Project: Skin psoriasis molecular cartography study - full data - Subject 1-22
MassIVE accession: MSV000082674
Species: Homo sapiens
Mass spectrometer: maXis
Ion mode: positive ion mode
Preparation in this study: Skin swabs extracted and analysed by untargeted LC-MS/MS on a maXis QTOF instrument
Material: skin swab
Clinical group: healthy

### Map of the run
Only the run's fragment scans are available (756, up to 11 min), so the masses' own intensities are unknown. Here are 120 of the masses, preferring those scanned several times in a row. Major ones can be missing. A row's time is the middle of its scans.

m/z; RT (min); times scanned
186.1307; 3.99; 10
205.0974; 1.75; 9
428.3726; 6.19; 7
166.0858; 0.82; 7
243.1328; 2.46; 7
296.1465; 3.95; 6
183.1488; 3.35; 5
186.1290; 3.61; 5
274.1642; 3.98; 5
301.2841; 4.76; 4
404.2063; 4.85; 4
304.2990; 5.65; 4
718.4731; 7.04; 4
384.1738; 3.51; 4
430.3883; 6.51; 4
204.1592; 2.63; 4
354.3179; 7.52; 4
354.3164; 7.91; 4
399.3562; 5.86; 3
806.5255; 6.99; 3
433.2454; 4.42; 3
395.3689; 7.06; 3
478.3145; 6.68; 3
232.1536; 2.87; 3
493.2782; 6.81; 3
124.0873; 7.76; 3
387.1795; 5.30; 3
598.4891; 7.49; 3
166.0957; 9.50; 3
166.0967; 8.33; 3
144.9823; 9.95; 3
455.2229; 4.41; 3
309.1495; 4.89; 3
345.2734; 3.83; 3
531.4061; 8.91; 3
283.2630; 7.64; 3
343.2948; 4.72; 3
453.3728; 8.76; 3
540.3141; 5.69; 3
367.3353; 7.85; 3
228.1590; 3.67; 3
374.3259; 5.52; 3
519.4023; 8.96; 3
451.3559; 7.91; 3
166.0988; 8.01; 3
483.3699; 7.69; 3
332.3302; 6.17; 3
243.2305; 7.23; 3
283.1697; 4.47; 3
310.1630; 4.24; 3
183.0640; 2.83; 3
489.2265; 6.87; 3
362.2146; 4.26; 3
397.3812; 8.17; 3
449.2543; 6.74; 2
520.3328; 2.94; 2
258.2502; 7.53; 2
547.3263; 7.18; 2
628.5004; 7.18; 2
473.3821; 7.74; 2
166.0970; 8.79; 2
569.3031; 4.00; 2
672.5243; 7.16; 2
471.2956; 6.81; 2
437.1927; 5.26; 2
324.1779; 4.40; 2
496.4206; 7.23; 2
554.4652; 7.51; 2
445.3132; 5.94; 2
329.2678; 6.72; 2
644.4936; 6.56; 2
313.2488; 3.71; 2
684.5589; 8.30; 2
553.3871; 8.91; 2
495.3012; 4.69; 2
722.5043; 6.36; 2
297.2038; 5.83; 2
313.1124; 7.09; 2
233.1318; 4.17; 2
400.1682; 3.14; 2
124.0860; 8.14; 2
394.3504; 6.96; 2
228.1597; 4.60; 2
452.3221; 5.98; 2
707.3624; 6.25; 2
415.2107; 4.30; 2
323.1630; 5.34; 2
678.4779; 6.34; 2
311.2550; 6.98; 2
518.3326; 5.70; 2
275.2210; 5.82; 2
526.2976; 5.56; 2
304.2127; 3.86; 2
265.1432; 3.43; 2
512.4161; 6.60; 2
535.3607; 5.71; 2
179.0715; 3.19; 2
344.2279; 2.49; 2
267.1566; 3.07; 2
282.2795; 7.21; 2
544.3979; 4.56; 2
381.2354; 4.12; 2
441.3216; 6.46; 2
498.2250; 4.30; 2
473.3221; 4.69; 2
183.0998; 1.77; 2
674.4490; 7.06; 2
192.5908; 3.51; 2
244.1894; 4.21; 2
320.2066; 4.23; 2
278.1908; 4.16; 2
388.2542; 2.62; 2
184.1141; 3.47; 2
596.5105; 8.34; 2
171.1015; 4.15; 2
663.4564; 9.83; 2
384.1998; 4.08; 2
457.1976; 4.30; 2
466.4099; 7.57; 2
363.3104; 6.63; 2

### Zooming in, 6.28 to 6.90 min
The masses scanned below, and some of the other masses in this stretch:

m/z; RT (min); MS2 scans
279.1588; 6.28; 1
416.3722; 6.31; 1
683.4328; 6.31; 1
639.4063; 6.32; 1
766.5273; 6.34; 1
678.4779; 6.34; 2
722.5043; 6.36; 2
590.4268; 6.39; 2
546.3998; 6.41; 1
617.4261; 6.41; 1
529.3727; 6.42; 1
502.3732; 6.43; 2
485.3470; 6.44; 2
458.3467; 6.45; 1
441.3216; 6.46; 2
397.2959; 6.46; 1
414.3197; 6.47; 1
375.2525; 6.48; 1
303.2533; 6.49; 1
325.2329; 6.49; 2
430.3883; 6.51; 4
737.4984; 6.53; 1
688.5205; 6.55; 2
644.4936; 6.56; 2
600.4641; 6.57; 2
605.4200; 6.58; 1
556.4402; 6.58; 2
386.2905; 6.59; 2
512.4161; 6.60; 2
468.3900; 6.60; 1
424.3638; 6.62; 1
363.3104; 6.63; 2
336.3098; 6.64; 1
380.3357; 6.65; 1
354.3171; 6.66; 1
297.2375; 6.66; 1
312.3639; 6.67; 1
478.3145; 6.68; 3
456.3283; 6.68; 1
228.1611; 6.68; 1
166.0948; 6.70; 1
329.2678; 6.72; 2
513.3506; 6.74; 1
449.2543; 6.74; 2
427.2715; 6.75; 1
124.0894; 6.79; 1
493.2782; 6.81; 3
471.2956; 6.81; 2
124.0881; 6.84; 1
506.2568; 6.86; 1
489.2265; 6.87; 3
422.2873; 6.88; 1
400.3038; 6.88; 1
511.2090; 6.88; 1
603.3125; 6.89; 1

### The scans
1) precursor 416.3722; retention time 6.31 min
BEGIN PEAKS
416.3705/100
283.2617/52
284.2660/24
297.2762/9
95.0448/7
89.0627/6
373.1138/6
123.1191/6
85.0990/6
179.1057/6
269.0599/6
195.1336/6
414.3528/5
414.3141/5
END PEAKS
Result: Tentative composition C24H50NO4+.

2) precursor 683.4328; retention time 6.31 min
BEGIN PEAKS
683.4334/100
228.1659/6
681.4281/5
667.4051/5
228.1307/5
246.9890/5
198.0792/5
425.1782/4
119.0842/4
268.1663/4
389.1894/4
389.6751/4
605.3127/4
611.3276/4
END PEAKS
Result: Tentative composition C35H64NaO11+. Another ion of the same compound would help confirm this.

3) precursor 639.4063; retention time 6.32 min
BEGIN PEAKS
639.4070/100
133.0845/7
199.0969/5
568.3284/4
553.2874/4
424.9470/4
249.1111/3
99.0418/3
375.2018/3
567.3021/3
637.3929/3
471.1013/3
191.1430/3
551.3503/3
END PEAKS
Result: Tentative composition C33H60NaO10+. Another ion of the same compound would help confirm this.

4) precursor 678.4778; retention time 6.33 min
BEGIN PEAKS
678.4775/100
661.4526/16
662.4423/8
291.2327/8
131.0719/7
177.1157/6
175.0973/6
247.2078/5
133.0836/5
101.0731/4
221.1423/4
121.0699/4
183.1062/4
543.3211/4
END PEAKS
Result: Tentative composition C35H68NO11+.
Fragment ions: m/z 175.0973 C8H15O4+ | m/z 177.1157 C11H15NO+• | m/z 221.1423 C13H19NO2+• | m/z 291.2327 C19H31O2+ | m/z 661.4526 C35H65O11+ loss of NH3 | m/z 662.4423 C34H64NO11+ loss of CH4 | m/z 678.4775 precursor

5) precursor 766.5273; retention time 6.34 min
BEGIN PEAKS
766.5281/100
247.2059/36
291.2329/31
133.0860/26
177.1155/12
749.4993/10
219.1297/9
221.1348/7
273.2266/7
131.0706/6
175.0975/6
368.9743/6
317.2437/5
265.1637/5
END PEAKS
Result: Tentative composition C39H76NO13+.
Fragment ions: m/z 131.0706 C6H11O3+ | m/z 133.0860 C6H13O3+ | m/z 175.0975 C8H15O4+ | m/z 177.1155 C11H15NO+• | m/z 247.2059 C17H27O+ | m/z 265.1637 C12H25O6+ | m/z 291.2329 C19H31O2+ | m/z 749.4993 C39H73O13+ loss of NH3 | m/z 766.5281 precursor

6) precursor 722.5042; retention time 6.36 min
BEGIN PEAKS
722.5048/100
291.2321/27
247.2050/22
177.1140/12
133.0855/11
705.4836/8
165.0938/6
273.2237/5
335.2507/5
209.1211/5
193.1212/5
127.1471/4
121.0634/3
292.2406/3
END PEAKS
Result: The ion is C37H72NO12+.
Fragment ions: m/z 121.0634 C8H9O+ | m/z 127.1471 C9H19+ | m/z 133.0855 C6H13O3+ | m/z 177.1140 C11H15NO+• | m/z 193.1212 C12H17O2+ | m/z 209.1211 C15H15N+• | m/z 247.2050 C17H27O+ | m/z 291.2321 C19H31O2+ | m/z 292.2406 C19H32O2+• | m/z 722.5048 precursor

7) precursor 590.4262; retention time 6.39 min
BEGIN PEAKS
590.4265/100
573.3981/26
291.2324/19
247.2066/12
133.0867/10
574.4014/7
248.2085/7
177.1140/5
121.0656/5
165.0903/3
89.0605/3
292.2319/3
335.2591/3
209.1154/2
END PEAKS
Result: Likely formula C31H56O9 ([M+NH4]+, ion C31H60NO9+).
Fragment ions: m/z 121.0656 C8H9O+ | m/z 165.0903 C10H13O2+ | m/z 209.1154 C12H17O3+ | m/z 247.2066 C17H27O+ | m/z 291.2324 C19H31O2+ | m/z 573.3981 C31H57O9+ loss of NH3 | m/z 590.4265 precursor
Possible structures for C31H56O9 [M+NH4]+ (probability): CCCCCCC(C)(C)c1ccc(OCCOCCOCCOCCOCCOCCOCCOCCO)cc1 19% | CCCCCCCCCc1ccc(OCCOCCOCCOCCOCCOCCOCCOCCO)cc1 18% | none of these 63%

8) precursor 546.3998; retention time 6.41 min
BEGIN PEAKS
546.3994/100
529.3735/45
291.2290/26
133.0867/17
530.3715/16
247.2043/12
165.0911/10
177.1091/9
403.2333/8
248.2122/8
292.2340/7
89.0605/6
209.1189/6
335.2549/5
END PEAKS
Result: Tentative composition C29H56NO8+.
Fragment ions: m/z 165.0911 C10H13O2+ | m/z 209.1189 C15H15N+• | m/z 247.2043 C17H27O+ | m/z 248.2122 C17H28O+• | m/z 403.2333 C20H35O8+ loss of C9H21N | m/z 529.3735 C29H53O8+ loss of NH3 | m/z 530.3715 C28H52NO8+ loss of CH4 | m/z 546.3994 precursor

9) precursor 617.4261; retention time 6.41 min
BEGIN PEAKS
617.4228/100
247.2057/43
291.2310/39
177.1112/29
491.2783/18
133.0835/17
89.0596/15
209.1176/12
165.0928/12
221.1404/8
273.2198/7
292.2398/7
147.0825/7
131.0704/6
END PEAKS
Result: Tentatively Nonoxynol-9, CCCCCCCCCc1ccc(OCCOCCOCCOCCOCCOCCOCCOCCOCCO)cc1 or a related isomer (C33H60O10, [M+H]+). Another ion of the same compound would help confirm this.
Fragment ions: m/z 89.0596 C4H9O2+ | m/z 131.0704 C6H11O3+ | m/z 177.1112 C8H17O4+ | m/z 209.1176 C12H17O3+ | m/z 247.2057 C17H27O+ | m/z 273.2198 C19H29O+ | m/z 291.2310 C19H31O2+ | m/z 292.2398 C19H32O2+• | m/z 617.4228 precursor

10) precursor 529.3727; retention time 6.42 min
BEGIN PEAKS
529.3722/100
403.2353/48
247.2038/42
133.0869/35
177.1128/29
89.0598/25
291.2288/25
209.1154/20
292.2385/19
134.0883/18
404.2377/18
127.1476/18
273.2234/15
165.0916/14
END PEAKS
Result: Tentative composition C29H53O8+.
Fragment ions: m/z 127.1476 C9H19+ | m/z 165.0916 C10H13O2+ | m/z 209.1154 C12H17O3+ | m/z 247.2038 C17H27O+ | m/z 292.2385 C19H32O2+• | m/z 403.2353 C20H35O8+ loss of C9H18 | m/z 529.3722 precursor
Possible structures for C29H52O8 [M+H]+ (probability): CCCCCCCCCc1ccc(OCCOCCOCCOCCOCCOCCOCCO)cc1 31% | CC(C)CCCCCCc1ccc(OCCOCCOCCOCCOCCOCCOCCO)cc1 3% | none of these 66%

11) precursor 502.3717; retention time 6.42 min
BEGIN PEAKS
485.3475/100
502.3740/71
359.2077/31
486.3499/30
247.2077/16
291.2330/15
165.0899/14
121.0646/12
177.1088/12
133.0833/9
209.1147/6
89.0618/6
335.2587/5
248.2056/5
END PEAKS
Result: Tentative composition C27H52NO7+. Another ion of the same compound would help confirm this.
Fragment ions: m/z 121.0646 C8H9O+ | m/z 165.0899 C10H13O2+ | m/z 359.2077 C18H31O7+ loss of C9H21N | m/z 485.3475 C27H49O7+ loss of NH3 | m/z 502.3740 precursor

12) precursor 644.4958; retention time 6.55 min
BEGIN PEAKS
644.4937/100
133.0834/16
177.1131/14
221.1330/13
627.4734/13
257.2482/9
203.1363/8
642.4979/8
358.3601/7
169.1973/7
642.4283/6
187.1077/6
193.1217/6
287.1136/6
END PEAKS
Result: Tentative composition C32H70NO11+.

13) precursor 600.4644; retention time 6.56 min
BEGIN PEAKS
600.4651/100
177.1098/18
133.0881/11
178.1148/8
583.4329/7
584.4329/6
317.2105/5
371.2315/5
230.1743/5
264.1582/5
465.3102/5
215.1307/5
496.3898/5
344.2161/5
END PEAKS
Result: The ion is C30H66NO10+. A better scan would help confirm this.

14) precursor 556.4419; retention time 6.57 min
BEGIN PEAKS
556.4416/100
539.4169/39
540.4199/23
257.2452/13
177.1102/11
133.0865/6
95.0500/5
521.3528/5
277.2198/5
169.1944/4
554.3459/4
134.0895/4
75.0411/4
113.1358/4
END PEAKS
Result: Likely formula C28H58O9 ([M+NH4]+, ion C28H62NO9+). A better scan would help confirm this.
Fragment ions: m/z 95.0500 C6H7O+ | m/z 133.0865 C6H13O3+ | m/z 169.1944 C12H25+ | m/z 257.2452 C16H33O2+ | m/z 539.4169 C28H59O9+ loss of NH3 | m/z 556.4416 precursor
Possible structures for C28H58O9 [M+NH4]+ (probability): Octaethylene glycol monododecyl ether, CCCCCCCCCCCCOCCOCCOCCOCCOCCOCCOCCOCCO 41% | none of these 59%

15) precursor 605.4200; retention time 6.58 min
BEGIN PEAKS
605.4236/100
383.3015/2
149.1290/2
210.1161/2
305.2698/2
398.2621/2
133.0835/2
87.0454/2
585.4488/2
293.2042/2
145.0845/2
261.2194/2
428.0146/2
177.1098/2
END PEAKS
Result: Tentative composition C30H62NaO10+. Another ion of the same compound would help confirm this.

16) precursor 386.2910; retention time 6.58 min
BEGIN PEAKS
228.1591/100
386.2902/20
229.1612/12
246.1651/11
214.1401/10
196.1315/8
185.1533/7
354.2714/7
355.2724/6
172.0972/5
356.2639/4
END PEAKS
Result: Tentatively N-Palmitoyl glutamic acid, CCCCCCCCCCCCCCCC(=O)NC(CCC(=O)O)C(=O)O or a related isomer (C21H39NO5, [M+H]+). A better scan would help confirm this.
Fragment ions: m/z 172.0972 C8H14NO3+ | m/z 185.1533 C11H21O2+ | m/z 196.1315 C11H18NO2+ loss of C10H22O3 | m/z 228.1591 C12H22NO3+ loss of C9H18O2 | m/z 386.2902 precursor

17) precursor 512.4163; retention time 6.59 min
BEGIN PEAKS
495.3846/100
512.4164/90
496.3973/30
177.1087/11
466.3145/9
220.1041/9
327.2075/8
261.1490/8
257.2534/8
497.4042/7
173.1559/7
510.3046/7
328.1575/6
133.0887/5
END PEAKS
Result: The ion is C26H58NO8+. A better scan would help confirm this.

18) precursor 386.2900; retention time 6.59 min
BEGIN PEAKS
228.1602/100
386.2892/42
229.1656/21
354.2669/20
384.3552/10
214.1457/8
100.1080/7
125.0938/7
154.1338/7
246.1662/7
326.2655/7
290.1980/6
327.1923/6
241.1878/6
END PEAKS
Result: Likely formula C21H39NO5 ([M+H]+, ion C21H40NO5+). A better scan would help confirm this.
Fragment ions: m/z 228.1602 C12H22NO3+ loss of C9H18O2 | m/z 290.1980 C14H28NO5+ loss of C7H12 | m/z 386.2892 precursor

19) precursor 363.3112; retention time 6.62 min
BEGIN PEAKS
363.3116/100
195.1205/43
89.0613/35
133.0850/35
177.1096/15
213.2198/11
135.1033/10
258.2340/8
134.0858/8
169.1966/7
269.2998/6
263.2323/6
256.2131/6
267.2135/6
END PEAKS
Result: The ion is C20H43O5+. A better scan would help confirm this.

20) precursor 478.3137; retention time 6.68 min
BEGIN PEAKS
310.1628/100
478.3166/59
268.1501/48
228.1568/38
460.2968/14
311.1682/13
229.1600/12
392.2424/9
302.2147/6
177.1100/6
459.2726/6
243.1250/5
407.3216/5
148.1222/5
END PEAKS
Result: Tentative composition C25H45NNaO6+. Another ion of the same compound would help confirm this.
Fragment ions: m/z 228.1568 C10H23NNaO3+ | m/z 268.1501 C12H23NNaO4+ | m/z 478.3166 precursor

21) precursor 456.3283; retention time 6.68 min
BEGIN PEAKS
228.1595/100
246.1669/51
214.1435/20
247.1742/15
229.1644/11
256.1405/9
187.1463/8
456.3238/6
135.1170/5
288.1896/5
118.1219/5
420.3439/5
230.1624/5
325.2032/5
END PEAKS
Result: Tentative composition C25H46NO6+. A better scan would help confirm this.
Fragment ions: m/z 118.1219 C6H16NO+ | m/z 135.1170 C10H15+ | m/z 214.1435 C11H20NO3+ | m/z 228.1595 C12H22NO3+ | m/z 325.2032 C18H29O5+ loss of C7H17NO

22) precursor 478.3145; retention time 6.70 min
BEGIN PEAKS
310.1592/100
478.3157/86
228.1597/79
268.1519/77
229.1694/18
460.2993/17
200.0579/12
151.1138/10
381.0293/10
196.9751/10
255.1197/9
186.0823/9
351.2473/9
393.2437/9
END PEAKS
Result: Tentative composition C25H45NNaO6+. Another ion of the same compound would help confirm this.
Fragment ions: m/z 228.1597 C12H22NO3+ | m/z 255.1197 C11H20NaO5+ | m/z 268.1519 C12H23NNaO4+ | m/z 460.2993 C25H43NNaO5+ loss of H2O | m/z 478.3157 precursor

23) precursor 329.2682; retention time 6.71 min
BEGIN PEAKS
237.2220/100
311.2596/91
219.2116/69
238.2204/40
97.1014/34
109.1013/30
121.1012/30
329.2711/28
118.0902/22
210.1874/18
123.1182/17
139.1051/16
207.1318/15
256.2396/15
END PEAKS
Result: Probably MG 16:1, C19H36O4, as [M+H]+.
Fragment ions: m/z 97.1014 C7H13+ | m/z 109.1013 C8H13+ | m/z 121.1012 C9H13+ | m/z 219.2116 C16H27+ | m/z 237.2220 C16H29O+ loss of C3H8O3 | m/z 311.2596 C19H35O3+ loss of H2O | m/z 329.2711 precursor

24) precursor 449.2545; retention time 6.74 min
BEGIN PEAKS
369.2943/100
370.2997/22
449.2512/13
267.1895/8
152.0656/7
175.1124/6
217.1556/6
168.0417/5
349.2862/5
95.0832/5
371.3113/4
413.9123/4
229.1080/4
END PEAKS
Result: [M+Na]+ of C20H42O7S; probably 2-[2-(2-tetradecoxyethoxy)ethoxy]ethyl hydrogen sulfate, CCCCCCCCCCCCCCOCCOCCOCCOS(=O)(=O)O or a near isomer. Class: Organic sulfuric acids and derivatives. A better scan would help confirm this.
Fragment ions: m/z 175.1124 C12H15O+ | m/z 229.1080 C11H17O5+ | m/z 369.2943 C20H42NaO4+ loss of SO3 | m/z 449.2512 precursor

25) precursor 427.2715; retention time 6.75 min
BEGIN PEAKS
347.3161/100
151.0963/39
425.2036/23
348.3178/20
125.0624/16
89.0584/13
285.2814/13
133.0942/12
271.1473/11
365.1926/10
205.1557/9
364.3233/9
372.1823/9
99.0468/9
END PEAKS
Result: Comes out with scan 24, and the two masses fit one molecule, C20H42O7S, as [M+Na]+ there and [M+H]+ here. [M+H]+ of C20H42O7S; probably 2-[2-(2-tetradecoxyethoxy)ethoxy]ethyl hydrogen sulfate, CCCCCCCCCCCCCCOCCOCCOCCOS(=O)(=O)O or a near isomer.
Fragment ions: m/z 89.0584 C4H9O2+ | m/z 151.0963 C6H15O4+ | m/z 347.3161 C20H43O4+ loss of SO3

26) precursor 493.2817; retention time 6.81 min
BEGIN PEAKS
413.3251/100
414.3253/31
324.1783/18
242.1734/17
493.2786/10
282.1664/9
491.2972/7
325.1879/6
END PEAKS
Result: Tentatively CCCCCCCCCCCCCCOCCOCCOCCOCCOS(=O)(=O)O or a related isomer (C22H46O8S, [M+Na]+). Class: Organic sulfuric acids and derivatives. A better scan would help confirm this.
Fragment ions: m/z 325.1879 C14H29O8+ loss of C8H17NaS | m/z 413.3251 C22H46NaO5+ loss of SO3 | m/z 493.2786 precursor

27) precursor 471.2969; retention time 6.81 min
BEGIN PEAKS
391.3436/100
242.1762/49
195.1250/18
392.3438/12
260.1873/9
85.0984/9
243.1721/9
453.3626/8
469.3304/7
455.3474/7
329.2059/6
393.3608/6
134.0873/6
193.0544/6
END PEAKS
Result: Appears at about the same time as scan 26, and the two masses fit one molecule, C22H46O8S, as [M+Na]+ there and [M+H]+ here. Tentatively CCCCCCCCCCCCCCOCCOCCOCCOCCOS(=O)(=O)O or a related isomer (C22H46O8S, [M+H]+). A better scan would help confirm this.
Fragment ions: m/z 391.3436 C22H47O5+ loss of SO3

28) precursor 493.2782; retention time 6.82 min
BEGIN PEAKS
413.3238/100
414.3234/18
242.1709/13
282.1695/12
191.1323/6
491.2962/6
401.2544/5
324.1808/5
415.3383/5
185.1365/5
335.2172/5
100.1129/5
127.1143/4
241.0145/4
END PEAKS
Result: Likely formula C22H46O8S ([M+Na]+, ion C22H46NaO8S+). A better scan would help confirm this.
Fragment ions: m/z 185.1365 C11H21S+ | m/z 413.3238 C22H46NaO5+ loss of SO3
Possible structures for C22H46O8S [M+Na]+ (probability): CCCCCCCCCCCCCCOCCOCCOCCOCCOS(=O)(=O)O 36% | none of these 64%

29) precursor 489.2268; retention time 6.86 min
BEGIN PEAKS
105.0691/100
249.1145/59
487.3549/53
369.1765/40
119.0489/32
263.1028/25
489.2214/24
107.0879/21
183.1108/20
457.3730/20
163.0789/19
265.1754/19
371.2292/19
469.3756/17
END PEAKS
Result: Tentative composition C30H33O6+. Another ion of the same compound would help confirm this. Much of the strong signal is not assigned to this ion.

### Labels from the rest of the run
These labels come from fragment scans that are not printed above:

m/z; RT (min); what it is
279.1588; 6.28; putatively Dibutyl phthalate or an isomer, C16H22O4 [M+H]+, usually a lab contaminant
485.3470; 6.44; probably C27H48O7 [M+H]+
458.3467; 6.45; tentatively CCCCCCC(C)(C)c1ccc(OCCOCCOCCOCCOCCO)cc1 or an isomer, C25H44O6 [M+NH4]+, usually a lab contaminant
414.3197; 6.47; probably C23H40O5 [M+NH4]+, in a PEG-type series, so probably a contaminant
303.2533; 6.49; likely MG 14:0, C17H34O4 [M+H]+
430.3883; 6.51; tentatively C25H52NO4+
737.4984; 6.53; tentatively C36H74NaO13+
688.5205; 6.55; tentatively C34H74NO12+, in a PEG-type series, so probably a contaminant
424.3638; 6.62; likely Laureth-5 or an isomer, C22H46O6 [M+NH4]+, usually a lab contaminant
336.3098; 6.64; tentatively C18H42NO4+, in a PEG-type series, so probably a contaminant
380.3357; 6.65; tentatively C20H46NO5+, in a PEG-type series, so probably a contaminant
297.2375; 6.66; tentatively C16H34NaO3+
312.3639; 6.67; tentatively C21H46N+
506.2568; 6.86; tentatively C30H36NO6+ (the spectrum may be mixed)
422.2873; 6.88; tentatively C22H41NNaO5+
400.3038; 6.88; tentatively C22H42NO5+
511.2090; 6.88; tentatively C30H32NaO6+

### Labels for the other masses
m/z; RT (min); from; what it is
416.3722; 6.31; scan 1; tentatively C24H50NO4+
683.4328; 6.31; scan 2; tentatively C35H64NaO11+
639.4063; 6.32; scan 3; tentatively C33H60NaO10+
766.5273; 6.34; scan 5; tentatively C39H76NO13+
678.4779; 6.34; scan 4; tentatively C35H68NO11+
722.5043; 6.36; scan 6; C37H72NO12+
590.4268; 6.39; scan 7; probably C31H56O9 [M+NH4]+, in a PEG-type series, so probably a contaminant
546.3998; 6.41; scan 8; tentatively C29H56NO8+, in a PEG-type series, so probably a contaminant
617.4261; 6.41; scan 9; tentatively Nonoxynol-9 or an isomer, C33H60O10 [M+H]+, usually a lab contaminant
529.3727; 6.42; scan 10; tentatively C29H53O8+
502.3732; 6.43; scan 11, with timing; probably [M+NH4]+ of the molecule that gives 485.3470 (C27H48O7)
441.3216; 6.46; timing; probably [M+H]+ of the molecule that gives 458.3467 (tentatively CCCCCCC(C)(C)c1ccc(OCCOCCOCCOCCOCCO)cc1 or an isomer), usually a lab contaminant
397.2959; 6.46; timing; probably [M+H]+ of the molecule that gives 414.3197 (C23H40O5), in a PEG-type series, so probably a contaminant
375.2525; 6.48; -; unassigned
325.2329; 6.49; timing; probably [M+Na]+ of the molecule that gives 303.2533 (likely MG 14:0)
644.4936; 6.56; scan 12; tentatively C32H70NO11+, in a PEG-type series, so probably a contaminant
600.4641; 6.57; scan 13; probably C30H66NO10+, in a PEG-type series, so probably a contaminant
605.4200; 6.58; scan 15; tentatively C30H62NaO10+
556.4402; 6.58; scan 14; probably C28H58O9 [M+NH4]+, in a PEG-type series, so probably a contaminant
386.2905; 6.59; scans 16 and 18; tentatively N-Palmitoyl glutamic acid or an isomer, C21H39NO5 [M+H]+
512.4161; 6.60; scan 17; probably C26H58NO8+, in a PEG-type series, so probably a contaminant
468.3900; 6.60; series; likely an ethoxylated polymer, in a series with steps of C2H4O
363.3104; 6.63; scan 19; probably C20H43O5+
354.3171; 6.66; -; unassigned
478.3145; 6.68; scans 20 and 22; tentatively C25H45NNaO6+
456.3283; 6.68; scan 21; tentatively C25H46NO6+
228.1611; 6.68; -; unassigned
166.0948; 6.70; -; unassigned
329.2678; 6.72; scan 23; likely MG 16:1, C19H36O4 [M+H]+
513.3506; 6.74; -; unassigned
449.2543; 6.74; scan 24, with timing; probably [M+Na]+ of the molecule that gives 427.2715 (C20H42O7S), usually a lab contaminant
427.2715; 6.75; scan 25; likely 2-[2-(2-tetradecoxyethoxy)ethoxy]ethyl hydrogen sulfate or an isomer, C20H42O7S [M+H]+, usually a lab contaminant
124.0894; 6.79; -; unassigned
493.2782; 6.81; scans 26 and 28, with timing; probably [M+Na]+ of the molecule that gives 471.2956 (tentatively CCCCCCCCCCCCCCOCCOCCOCCOCCOS(=O)(=O)O or an isomer), usually a lab contaminant
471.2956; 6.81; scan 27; tentatively CCCCCCCCCCCCCCOCCOCCOCCOCCOS(=O)(=O)O or an isomer, C22H46O8S [M+H]+, usually a lab contaminant
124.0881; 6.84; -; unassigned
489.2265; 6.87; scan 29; tentatively C30H33O6+ (the spectrum may be mixed)
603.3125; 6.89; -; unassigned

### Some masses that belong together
- At 6.44 min, 2 masses probably come from one molecule, C27H48O7: 485.3470 [M+H]+ and 502.3732 [M+NH4]+.
- At 6.45 min, 2 masses probably come from one molecule, tentatively CCCCCCC(C)(C)c1ccc(OCCOCCOCCOCCOCCO)cc1 or an isomer (C25H44O6), usually a lab contaminant: 458.3467 [M+NH4]+ and 441.3216 [M+H]+.
- At 6.47 min, 2 masses probably come from one molecule, C23H40O5, in a PEG-type series, so probably a contaminant: 414.3197 [M+NH4]+ and 397.2959 [M+H]+.
- At 6.49 min, 2 masses probably come from one molecule, likely MG 14:0 (C17H34O4): 303.2533 [M+H]+ and 325.2329 [M+Na]+.
- At 6.75 min, 2 masses probably come from one molecule, likely 2-[2-(2-tetradecoxyethoxy)ethoxy]ethyl hydrogen sulfate or an isomer (C20H42O7S), usually a lab contaminant: 427.2715 [M+H]+ and 449.2543 [M+Na]+.
- At 6.81 min, 2 masses probably come from one molecule, tentatively CCCCCCCCCCCCCCOCCOCCOCCOCCOS(=O)(=O)O or an isomer (C22H46O8S), usually a lab contaminant: 471.2956 [M+H]+ and 493.2782 [M+Na]+.